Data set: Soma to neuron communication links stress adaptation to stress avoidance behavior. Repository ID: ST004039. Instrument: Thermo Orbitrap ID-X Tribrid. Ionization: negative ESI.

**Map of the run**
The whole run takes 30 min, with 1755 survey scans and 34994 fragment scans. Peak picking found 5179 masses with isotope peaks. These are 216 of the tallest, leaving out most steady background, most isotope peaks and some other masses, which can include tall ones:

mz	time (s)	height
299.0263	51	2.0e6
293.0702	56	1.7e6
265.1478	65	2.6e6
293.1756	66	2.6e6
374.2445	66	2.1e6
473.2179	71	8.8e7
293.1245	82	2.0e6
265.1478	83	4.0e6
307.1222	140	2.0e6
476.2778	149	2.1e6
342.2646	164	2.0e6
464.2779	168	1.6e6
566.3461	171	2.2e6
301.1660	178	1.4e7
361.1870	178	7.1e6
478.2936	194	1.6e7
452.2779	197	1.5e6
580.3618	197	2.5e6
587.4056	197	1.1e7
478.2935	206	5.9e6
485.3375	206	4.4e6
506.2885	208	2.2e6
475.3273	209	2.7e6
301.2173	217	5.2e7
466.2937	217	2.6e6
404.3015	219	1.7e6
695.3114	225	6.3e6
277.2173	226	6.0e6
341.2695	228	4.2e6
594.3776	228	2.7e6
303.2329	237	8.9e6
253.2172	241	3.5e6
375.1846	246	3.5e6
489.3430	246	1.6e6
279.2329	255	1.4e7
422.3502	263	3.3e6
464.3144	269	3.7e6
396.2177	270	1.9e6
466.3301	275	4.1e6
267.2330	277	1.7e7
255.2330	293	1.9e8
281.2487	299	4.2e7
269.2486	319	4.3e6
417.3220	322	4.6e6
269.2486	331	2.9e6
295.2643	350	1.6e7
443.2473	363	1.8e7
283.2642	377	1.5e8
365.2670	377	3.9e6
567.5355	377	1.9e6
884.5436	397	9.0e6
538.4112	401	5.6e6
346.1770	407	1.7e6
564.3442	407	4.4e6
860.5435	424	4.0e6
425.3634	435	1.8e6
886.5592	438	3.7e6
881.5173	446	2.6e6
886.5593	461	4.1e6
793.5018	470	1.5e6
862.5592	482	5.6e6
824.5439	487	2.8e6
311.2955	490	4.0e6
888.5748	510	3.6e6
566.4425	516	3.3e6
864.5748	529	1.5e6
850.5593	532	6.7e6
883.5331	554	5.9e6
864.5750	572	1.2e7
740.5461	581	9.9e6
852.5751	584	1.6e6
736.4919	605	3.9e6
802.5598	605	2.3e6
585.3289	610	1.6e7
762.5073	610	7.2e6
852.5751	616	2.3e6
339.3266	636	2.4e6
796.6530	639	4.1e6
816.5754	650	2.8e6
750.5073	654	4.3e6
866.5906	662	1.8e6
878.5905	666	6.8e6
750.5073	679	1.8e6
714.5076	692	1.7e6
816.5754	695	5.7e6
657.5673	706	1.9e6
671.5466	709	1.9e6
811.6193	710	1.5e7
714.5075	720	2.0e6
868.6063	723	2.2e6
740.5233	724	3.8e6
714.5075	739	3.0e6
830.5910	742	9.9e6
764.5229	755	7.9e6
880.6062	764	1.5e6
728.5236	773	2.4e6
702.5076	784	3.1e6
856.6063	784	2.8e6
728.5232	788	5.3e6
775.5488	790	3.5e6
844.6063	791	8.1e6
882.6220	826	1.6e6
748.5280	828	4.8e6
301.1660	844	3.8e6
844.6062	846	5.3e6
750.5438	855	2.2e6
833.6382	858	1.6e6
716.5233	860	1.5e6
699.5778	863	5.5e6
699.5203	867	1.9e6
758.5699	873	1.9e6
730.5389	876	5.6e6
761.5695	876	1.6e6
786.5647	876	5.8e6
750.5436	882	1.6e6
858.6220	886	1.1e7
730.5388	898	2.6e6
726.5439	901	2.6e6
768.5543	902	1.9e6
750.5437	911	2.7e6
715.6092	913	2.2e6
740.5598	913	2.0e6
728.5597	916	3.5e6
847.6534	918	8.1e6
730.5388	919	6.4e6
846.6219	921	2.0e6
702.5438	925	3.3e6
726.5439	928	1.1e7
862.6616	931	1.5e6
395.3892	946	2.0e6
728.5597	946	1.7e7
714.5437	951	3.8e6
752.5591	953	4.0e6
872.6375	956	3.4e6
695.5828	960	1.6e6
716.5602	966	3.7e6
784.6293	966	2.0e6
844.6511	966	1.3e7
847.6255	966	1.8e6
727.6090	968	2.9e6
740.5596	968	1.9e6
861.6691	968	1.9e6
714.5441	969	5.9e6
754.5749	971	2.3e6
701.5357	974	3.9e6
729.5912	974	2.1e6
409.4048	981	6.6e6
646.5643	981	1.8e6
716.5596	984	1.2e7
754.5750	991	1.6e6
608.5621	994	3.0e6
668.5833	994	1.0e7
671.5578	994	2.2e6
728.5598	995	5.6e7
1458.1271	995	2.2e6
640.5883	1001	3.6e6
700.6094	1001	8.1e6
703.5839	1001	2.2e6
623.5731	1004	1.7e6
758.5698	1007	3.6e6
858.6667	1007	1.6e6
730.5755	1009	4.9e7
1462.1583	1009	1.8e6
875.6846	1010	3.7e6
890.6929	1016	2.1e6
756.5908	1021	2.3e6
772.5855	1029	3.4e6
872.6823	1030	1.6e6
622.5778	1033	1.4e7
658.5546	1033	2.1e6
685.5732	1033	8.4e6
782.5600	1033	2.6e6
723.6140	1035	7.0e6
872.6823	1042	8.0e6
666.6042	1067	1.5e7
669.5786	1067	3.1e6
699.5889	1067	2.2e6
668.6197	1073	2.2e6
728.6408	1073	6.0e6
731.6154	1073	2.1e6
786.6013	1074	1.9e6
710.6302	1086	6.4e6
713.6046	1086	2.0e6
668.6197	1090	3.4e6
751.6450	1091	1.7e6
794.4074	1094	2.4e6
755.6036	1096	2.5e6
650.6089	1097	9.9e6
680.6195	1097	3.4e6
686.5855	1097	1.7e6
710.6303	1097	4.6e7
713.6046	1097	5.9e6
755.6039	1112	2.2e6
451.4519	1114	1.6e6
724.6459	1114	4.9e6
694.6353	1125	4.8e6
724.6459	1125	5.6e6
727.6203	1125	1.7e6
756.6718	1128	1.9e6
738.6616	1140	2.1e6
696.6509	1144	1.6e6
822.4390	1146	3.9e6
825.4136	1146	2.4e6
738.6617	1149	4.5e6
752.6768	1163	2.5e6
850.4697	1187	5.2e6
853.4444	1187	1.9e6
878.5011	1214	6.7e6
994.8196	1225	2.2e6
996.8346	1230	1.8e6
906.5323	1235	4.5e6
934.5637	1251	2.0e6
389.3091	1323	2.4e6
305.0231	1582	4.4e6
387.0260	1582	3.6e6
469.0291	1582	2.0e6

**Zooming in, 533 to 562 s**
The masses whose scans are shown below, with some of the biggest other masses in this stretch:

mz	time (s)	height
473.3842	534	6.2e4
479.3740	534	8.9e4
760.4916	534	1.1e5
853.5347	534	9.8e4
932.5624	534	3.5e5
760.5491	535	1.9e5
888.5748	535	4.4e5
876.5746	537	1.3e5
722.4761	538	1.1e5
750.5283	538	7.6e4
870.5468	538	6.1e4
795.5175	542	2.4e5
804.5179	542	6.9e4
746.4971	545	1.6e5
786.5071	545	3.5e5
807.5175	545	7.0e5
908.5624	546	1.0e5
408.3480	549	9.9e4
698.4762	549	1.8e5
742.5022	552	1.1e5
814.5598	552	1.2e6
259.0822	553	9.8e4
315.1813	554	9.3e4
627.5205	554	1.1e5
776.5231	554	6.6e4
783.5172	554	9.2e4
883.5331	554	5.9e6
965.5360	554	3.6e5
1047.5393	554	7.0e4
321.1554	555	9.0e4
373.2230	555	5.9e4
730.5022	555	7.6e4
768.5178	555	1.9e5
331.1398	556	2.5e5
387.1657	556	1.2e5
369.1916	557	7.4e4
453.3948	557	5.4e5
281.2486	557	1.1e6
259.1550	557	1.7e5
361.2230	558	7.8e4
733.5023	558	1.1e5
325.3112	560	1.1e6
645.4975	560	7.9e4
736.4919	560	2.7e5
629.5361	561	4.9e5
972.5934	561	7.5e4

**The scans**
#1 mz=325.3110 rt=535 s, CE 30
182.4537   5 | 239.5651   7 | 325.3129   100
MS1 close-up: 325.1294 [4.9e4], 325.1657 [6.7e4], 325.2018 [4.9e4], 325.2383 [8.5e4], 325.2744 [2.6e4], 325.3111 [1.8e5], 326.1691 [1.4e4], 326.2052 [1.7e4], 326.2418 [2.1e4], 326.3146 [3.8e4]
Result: Best ion formula, uncertain: C21H41O2-. A better scan would help confirm this. The spectrum may be mixed.

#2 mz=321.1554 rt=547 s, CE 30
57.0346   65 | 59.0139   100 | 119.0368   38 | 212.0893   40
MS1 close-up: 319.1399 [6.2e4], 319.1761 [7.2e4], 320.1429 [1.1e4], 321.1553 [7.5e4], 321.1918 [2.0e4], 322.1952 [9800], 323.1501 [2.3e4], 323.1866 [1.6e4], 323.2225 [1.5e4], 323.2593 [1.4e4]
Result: The ion is C14H25O8-. (p = 0.94).
Peak formulas, by exact mass:
  59.0139 C2H3O2-
  57.0346 C3H5O-

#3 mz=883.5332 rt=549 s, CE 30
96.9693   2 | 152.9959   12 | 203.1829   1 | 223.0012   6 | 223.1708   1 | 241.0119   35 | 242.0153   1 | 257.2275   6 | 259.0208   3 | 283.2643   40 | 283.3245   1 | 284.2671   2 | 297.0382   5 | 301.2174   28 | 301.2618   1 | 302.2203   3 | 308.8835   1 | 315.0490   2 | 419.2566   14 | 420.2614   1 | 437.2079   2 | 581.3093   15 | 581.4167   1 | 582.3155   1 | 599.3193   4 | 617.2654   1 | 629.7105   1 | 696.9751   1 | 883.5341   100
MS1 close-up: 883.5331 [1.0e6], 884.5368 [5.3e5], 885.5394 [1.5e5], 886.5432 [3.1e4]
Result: Fragments are those of a phosphatidylinositol. Mass fits PI 18:0_20:5, C47H81O13P, as [M-H]-. Chain lengths come from the fragments; sn-positions and double-bond positions are open.
Peak formulas, by exact mass:
  883.5341 precursor
  599.3193 C27H52O12P-
  581.3093 C27H50O11P-
  419.2566 C21H40O6P-
  315.0490 C9H16O10P-
  301.2174 C20H29O2-
  297.0382 C9H14O9P-
  283.2643 C18H35O2-
  257.2275 C19H29-
  241.0119 C6H10O8P-
  223.0012 C6H8O7P-
  152.9959 C3H6O5P-
  96.9693 H2O4P-

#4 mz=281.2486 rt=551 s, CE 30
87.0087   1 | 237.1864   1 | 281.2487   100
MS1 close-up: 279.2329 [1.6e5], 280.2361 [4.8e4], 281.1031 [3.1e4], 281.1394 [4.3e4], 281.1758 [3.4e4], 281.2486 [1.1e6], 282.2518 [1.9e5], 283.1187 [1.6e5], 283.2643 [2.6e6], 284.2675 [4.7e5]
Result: The ion is C18H33O2-. Another ion of the same compound would help confirm this. (p = 0.93).
Peak formulas, by exact mass:
  281.2487 precursor
  237.1864 C15H25O2- (loss of C3H8)

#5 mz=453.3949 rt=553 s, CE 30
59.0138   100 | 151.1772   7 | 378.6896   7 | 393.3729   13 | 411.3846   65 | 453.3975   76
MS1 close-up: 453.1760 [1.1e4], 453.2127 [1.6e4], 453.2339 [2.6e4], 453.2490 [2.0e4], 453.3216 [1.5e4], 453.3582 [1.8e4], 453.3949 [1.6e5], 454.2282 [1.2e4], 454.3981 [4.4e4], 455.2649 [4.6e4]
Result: The ion is C28H53O4-. (p = 1.00).
Peak formulas, by exact mass:
  453.3975 precursor
  411.3846 C26H51O3- (loss of C2H2O)
  393.3729 C26H49O2- (loss of C2H4O2)
  59.0138 C2H3O2-

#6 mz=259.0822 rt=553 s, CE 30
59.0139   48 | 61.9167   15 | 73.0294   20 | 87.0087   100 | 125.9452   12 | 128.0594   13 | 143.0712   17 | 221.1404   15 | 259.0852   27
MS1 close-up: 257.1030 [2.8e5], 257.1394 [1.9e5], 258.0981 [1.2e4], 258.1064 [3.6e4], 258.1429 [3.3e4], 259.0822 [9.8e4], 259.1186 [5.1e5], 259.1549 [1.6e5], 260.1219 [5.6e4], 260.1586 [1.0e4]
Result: The ion is C11H15O7-. (p = 0.99).
Peak formulas, by exact mass:
  259.0852 precursor
  143.0712 C7H11O3-
  87.0087 C3H3O3-
  73.0294 C3H5O2-
  59.0139 C2H3O2-

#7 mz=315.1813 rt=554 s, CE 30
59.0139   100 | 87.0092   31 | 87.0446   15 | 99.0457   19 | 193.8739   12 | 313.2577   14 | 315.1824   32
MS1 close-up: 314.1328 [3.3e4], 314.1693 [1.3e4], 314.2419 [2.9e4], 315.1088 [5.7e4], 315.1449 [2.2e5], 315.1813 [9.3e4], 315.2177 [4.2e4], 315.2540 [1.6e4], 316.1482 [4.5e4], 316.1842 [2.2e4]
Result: The ion is C16H27O6-. (p = 0.99).
Peak formulas, by exact mass:
  315.1824 precursor
  99.0457 C5H7O2-
  87.0446 C4H7O2-
  87.0092 C3H3O3-
  59.0139 C2H3O2-

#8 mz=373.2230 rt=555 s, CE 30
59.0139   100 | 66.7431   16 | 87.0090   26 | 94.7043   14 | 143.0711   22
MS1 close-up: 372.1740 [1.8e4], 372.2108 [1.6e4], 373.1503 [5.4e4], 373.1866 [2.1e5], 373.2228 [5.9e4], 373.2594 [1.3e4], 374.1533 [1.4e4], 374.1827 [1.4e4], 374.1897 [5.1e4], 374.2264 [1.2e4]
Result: The ion is C19H33O7-. (p = 0.96) The spectrum may be mixed.
Peak formulas, by exact mass:
  143.0711 C7H11O3-
  87.0090 C3H3O3-
  59.0139 C2H3O2-

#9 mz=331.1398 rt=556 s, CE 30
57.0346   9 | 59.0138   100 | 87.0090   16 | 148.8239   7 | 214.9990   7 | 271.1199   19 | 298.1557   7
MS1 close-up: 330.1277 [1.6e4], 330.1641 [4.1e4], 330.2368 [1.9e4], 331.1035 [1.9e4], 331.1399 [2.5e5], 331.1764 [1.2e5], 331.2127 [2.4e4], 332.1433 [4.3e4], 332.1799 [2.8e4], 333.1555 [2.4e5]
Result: The ion is C15H23O8-. (p = 0.99).
Peak formulas, by exact mass:
  87.0090 C3H3O3-
  59.0138 C2H3O2-
  57.0346 C3H5O-

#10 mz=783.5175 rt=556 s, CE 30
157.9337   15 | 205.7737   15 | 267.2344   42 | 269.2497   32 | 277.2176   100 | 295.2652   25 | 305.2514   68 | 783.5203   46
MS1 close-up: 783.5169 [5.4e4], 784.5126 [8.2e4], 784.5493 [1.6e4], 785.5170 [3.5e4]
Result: Ion C43H76O10P-, likely [M-H]- of C43H77O10P; structure open.

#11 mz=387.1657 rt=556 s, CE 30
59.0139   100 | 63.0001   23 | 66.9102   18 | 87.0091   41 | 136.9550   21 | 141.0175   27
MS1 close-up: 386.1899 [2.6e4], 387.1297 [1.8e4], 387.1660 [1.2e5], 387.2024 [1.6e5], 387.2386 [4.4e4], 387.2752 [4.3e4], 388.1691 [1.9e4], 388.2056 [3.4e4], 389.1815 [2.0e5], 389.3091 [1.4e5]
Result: The ion is C18H27O9-. A better scan would help confirm this. (p = 0.97) The spectrum may be mixed.
Peak formulas, by exact mass:
  87.0091 C3H3O3-
  59.0139 C2H3O2-

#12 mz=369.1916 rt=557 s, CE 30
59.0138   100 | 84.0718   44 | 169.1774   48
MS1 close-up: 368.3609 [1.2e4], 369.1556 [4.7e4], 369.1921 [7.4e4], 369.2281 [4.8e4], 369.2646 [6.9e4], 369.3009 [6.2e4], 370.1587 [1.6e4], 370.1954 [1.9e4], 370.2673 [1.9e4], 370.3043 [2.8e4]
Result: Best ion formula, uncertain: C19H29O7-. (p = 0.62) The spectrum may be mixed.
Peak formulas, by exact mass:
  59.0138 C2H3O2-

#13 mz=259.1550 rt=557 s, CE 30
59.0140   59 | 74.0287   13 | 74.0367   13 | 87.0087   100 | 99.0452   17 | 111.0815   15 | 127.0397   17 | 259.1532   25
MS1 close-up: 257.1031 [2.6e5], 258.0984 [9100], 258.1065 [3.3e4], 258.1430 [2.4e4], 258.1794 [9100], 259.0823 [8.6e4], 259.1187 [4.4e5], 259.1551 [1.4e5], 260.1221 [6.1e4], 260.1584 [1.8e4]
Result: The ion is C13H23O5-. (p = 1.00).
Peak formulas, by exact mass:
  259.1532 precursor
  127.0397 C6H7O3-
  111.0815 C7H11O-
  99.0452 C5H7O2-
  87.0087 C3H3O3-
  59.0140 C2H3O2-

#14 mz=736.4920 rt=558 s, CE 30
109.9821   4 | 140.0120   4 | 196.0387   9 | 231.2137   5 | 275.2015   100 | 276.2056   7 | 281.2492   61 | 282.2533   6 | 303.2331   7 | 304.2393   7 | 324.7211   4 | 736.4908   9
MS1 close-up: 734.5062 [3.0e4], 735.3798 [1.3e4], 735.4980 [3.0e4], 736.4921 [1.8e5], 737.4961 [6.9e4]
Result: phosphatidylethanolamine; PE 18:1_18:4; C41H72NO8P; [M-H]-. Double-bond positions are not determined.
Peak formulas, by exact mass:
  736.4908 precursor
  303.2331 C20H31O2-
  281.2492 C18H33O2-
  275.2015 C18H27O2-
  196.0387 C5H11NO5P-
  140.0120 C2H7NO4P-

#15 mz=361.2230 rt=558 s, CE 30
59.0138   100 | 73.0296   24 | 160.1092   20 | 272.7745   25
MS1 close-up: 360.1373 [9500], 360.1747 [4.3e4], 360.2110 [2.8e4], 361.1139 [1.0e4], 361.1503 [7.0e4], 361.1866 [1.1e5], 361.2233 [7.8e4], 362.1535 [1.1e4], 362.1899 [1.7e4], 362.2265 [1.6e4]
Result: The ion is C18H33O7-. (p = 0.98).
Peak formulas, by exact mass:
  73.0296 C3H5O2-
  59.0138 C2H3O2-

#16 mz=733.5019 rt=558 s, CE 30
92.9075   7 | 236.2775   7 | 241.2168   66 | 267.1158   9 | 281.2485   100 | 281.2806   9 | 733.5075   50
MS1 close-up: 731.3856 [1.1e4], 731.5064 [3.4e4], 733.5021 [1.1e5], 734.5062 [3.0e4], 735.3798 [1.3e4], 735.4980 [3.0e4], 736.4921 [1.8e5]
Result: Ion C39H74O10P-, likely [M-H]- of C39H75O10P; structure open. (p = 0.95). Likely class: Glycerophospholipids.
Peak formulas, by exact mass:
  733.5075 precursor
  281.2485 C18H33O2-
  267.1158 C14H20O3P-
  241.2168 C15H29O2-

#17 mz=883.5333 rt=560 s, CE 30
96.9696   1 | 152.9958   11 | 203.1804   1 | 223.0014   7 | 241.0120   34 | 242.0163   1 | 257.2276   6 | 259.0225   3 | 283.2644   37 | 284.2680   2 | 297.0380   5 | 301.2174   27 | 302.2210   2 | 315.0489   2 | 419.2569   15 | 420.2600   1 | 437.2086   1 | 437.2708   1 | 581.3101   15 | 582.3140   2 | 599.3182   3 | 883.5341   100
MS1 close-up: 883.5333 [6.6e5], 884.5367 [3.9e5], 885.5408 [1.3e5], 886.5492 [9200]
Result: Level 3: PI 18:0_20:5 | C47H81O13P | [M-H]-. Chain lengths come from the fragments; sn-positions and double-bond positions are open.
Peak formulas, by exact mass:
  883.5341 precursor
  581.3101 C27H50O11P-
  419.2569 C21H40O6P-
  315.0489 C9H16O10P-
  301.2174 C20H29O2-
  297.0380 C9H14O9P-
  283.2644 C18H35O2-
  259.0225 C6H12O9P-
  257.2276 C19H29-
  241.0120 C6H10O8P-
  223.0014 C6H8O7P-
  152.9958 C3H6O5P-

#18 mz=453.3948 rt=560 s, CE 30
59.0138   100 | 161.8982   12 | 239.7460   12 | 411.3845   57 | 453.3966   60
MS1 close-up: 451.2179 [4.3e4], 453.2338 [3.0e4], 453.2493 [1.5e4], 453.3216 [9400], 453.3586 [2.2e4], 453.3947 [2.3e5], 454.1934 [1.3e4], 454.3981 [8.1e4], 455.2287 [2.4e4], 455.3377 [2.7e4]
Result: The ion is C28H53O4-. (p = 0.94). Likely class: Fatty Acyls.
Peak formulas, by exact mass:
  453.3966 precursor
  411.3845 C26H51O3- (loss of C2H2O)
  59.0138 C2H3O2-
Candidates for C28H54O4 [M-H]-, with the chance of each:
  18-acetyloxy-2-ethyl-2-hexyloctadecanoic acid, CCCCCCC(CC)(CCCCCCCCCCCCCCCCOC(C)=O)C(=O)O, p=0.05
  12-acetyloxy-2-ethyl-2-hexyloctadecanoic acid, CCCCCCC(CCCCCCCCCC(CC)(CCCCCC)C(=O)O)OC(C)=O, p=0.05
  other, p=0.90

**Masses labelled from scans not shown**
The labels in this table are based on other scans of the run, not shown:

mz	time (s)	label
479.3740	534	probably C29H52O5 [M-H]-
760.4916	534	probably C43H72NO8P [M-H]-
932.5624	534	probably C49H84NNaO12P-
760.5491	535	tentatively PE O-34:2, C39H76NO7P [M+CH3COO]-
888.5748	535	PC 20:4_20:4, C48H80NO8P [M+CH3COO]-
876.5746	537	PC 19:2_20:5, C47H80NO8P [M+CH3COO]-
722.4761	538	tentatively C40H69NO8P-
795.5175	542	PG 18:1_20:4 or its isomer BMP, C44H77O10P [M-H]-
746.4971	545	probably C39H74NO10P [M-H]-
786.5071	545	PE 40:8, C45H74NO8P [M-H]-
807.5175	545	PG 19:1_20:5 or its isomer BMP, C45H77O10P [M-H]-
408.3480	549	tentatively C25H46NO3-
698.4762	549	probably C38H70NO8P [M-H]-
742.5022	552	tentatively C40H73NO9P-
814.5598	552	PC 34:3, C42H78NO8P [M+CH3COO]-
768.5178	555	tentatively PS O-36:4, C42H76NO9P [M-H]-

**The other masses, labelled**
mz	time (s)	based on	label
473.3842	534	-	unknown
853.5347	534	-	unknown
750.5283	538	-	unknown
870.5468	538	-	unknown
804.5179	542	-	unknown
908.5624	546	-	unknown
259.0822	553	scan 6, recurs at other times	C11H15O7- (perhaps background, or a peak's tail)
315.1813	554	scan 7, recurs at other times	C16H27O6- (perhaps background, or a peak's tail)
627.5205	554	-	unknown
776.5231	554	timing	probably [M+Na-2H]- of the molecule that gives 814.5598 (PC 34:3)
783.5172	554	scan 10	probably C43H77O10P [M-H]-
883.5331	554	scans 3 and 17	PI 18:0_20:5, C47H81O13P [M-H]-
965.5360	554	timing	probably [M-H+CH3COONa]- of the molecule that gives 883.5331 (PI 18:0_20:5)
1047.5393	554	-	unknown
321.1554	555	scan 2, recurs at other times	C14H25O8- (perhaps background, or a peak's tail)
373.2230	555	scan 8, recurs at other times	C19H33O7- (the spectrum may be mixed) (perhaps background, or a peak's tail)
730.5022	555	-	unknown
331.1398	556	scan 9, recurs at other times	C15H23O8- (perhaps background, or a peak's tail)
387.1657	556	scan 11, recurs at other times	probably C18H27O9- (the spectrum may be mixed) (perhaps background, or a peak's tail)
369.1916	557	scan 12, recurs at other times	tentatively C19H29O7- (the spectrum may be mixed) (perhaps background, or a peak's tail)
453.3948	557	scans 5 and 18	C28H53O4-
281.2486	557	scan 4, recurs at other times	probably C18H33O2- (perhaps background, or a peak's tail)
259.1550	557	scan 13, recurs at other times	C13H23O5- (perhaps background, or a peak's tail)
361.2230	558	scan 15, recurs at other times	C18H33O7- (perhaps background, or a peak's tail)
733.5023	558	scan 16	probably C39H75O10P [M-H]-
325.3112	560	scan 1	tentatively C21H41O2- (the spectrum may be mixed)
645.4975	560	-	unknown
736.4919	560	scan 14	PE 18:1_18:4, C41H72NO8P [M-H]-
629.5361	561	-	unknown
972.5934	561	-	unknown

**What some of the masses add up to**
- At 552 s, 2 masses probably come from one molecule, PC 34:3 (C42H78NO8P): 814.5598 [M+CH3COO]- and 776.5231 [M+Na-2H]-.
- At 554 s, 2 masses probably come from one molecule, PI 18:0_20:5 (C47H81O13P): 883.5331 [M-H]- and 965.5360 [M-H+CH3COONa]-.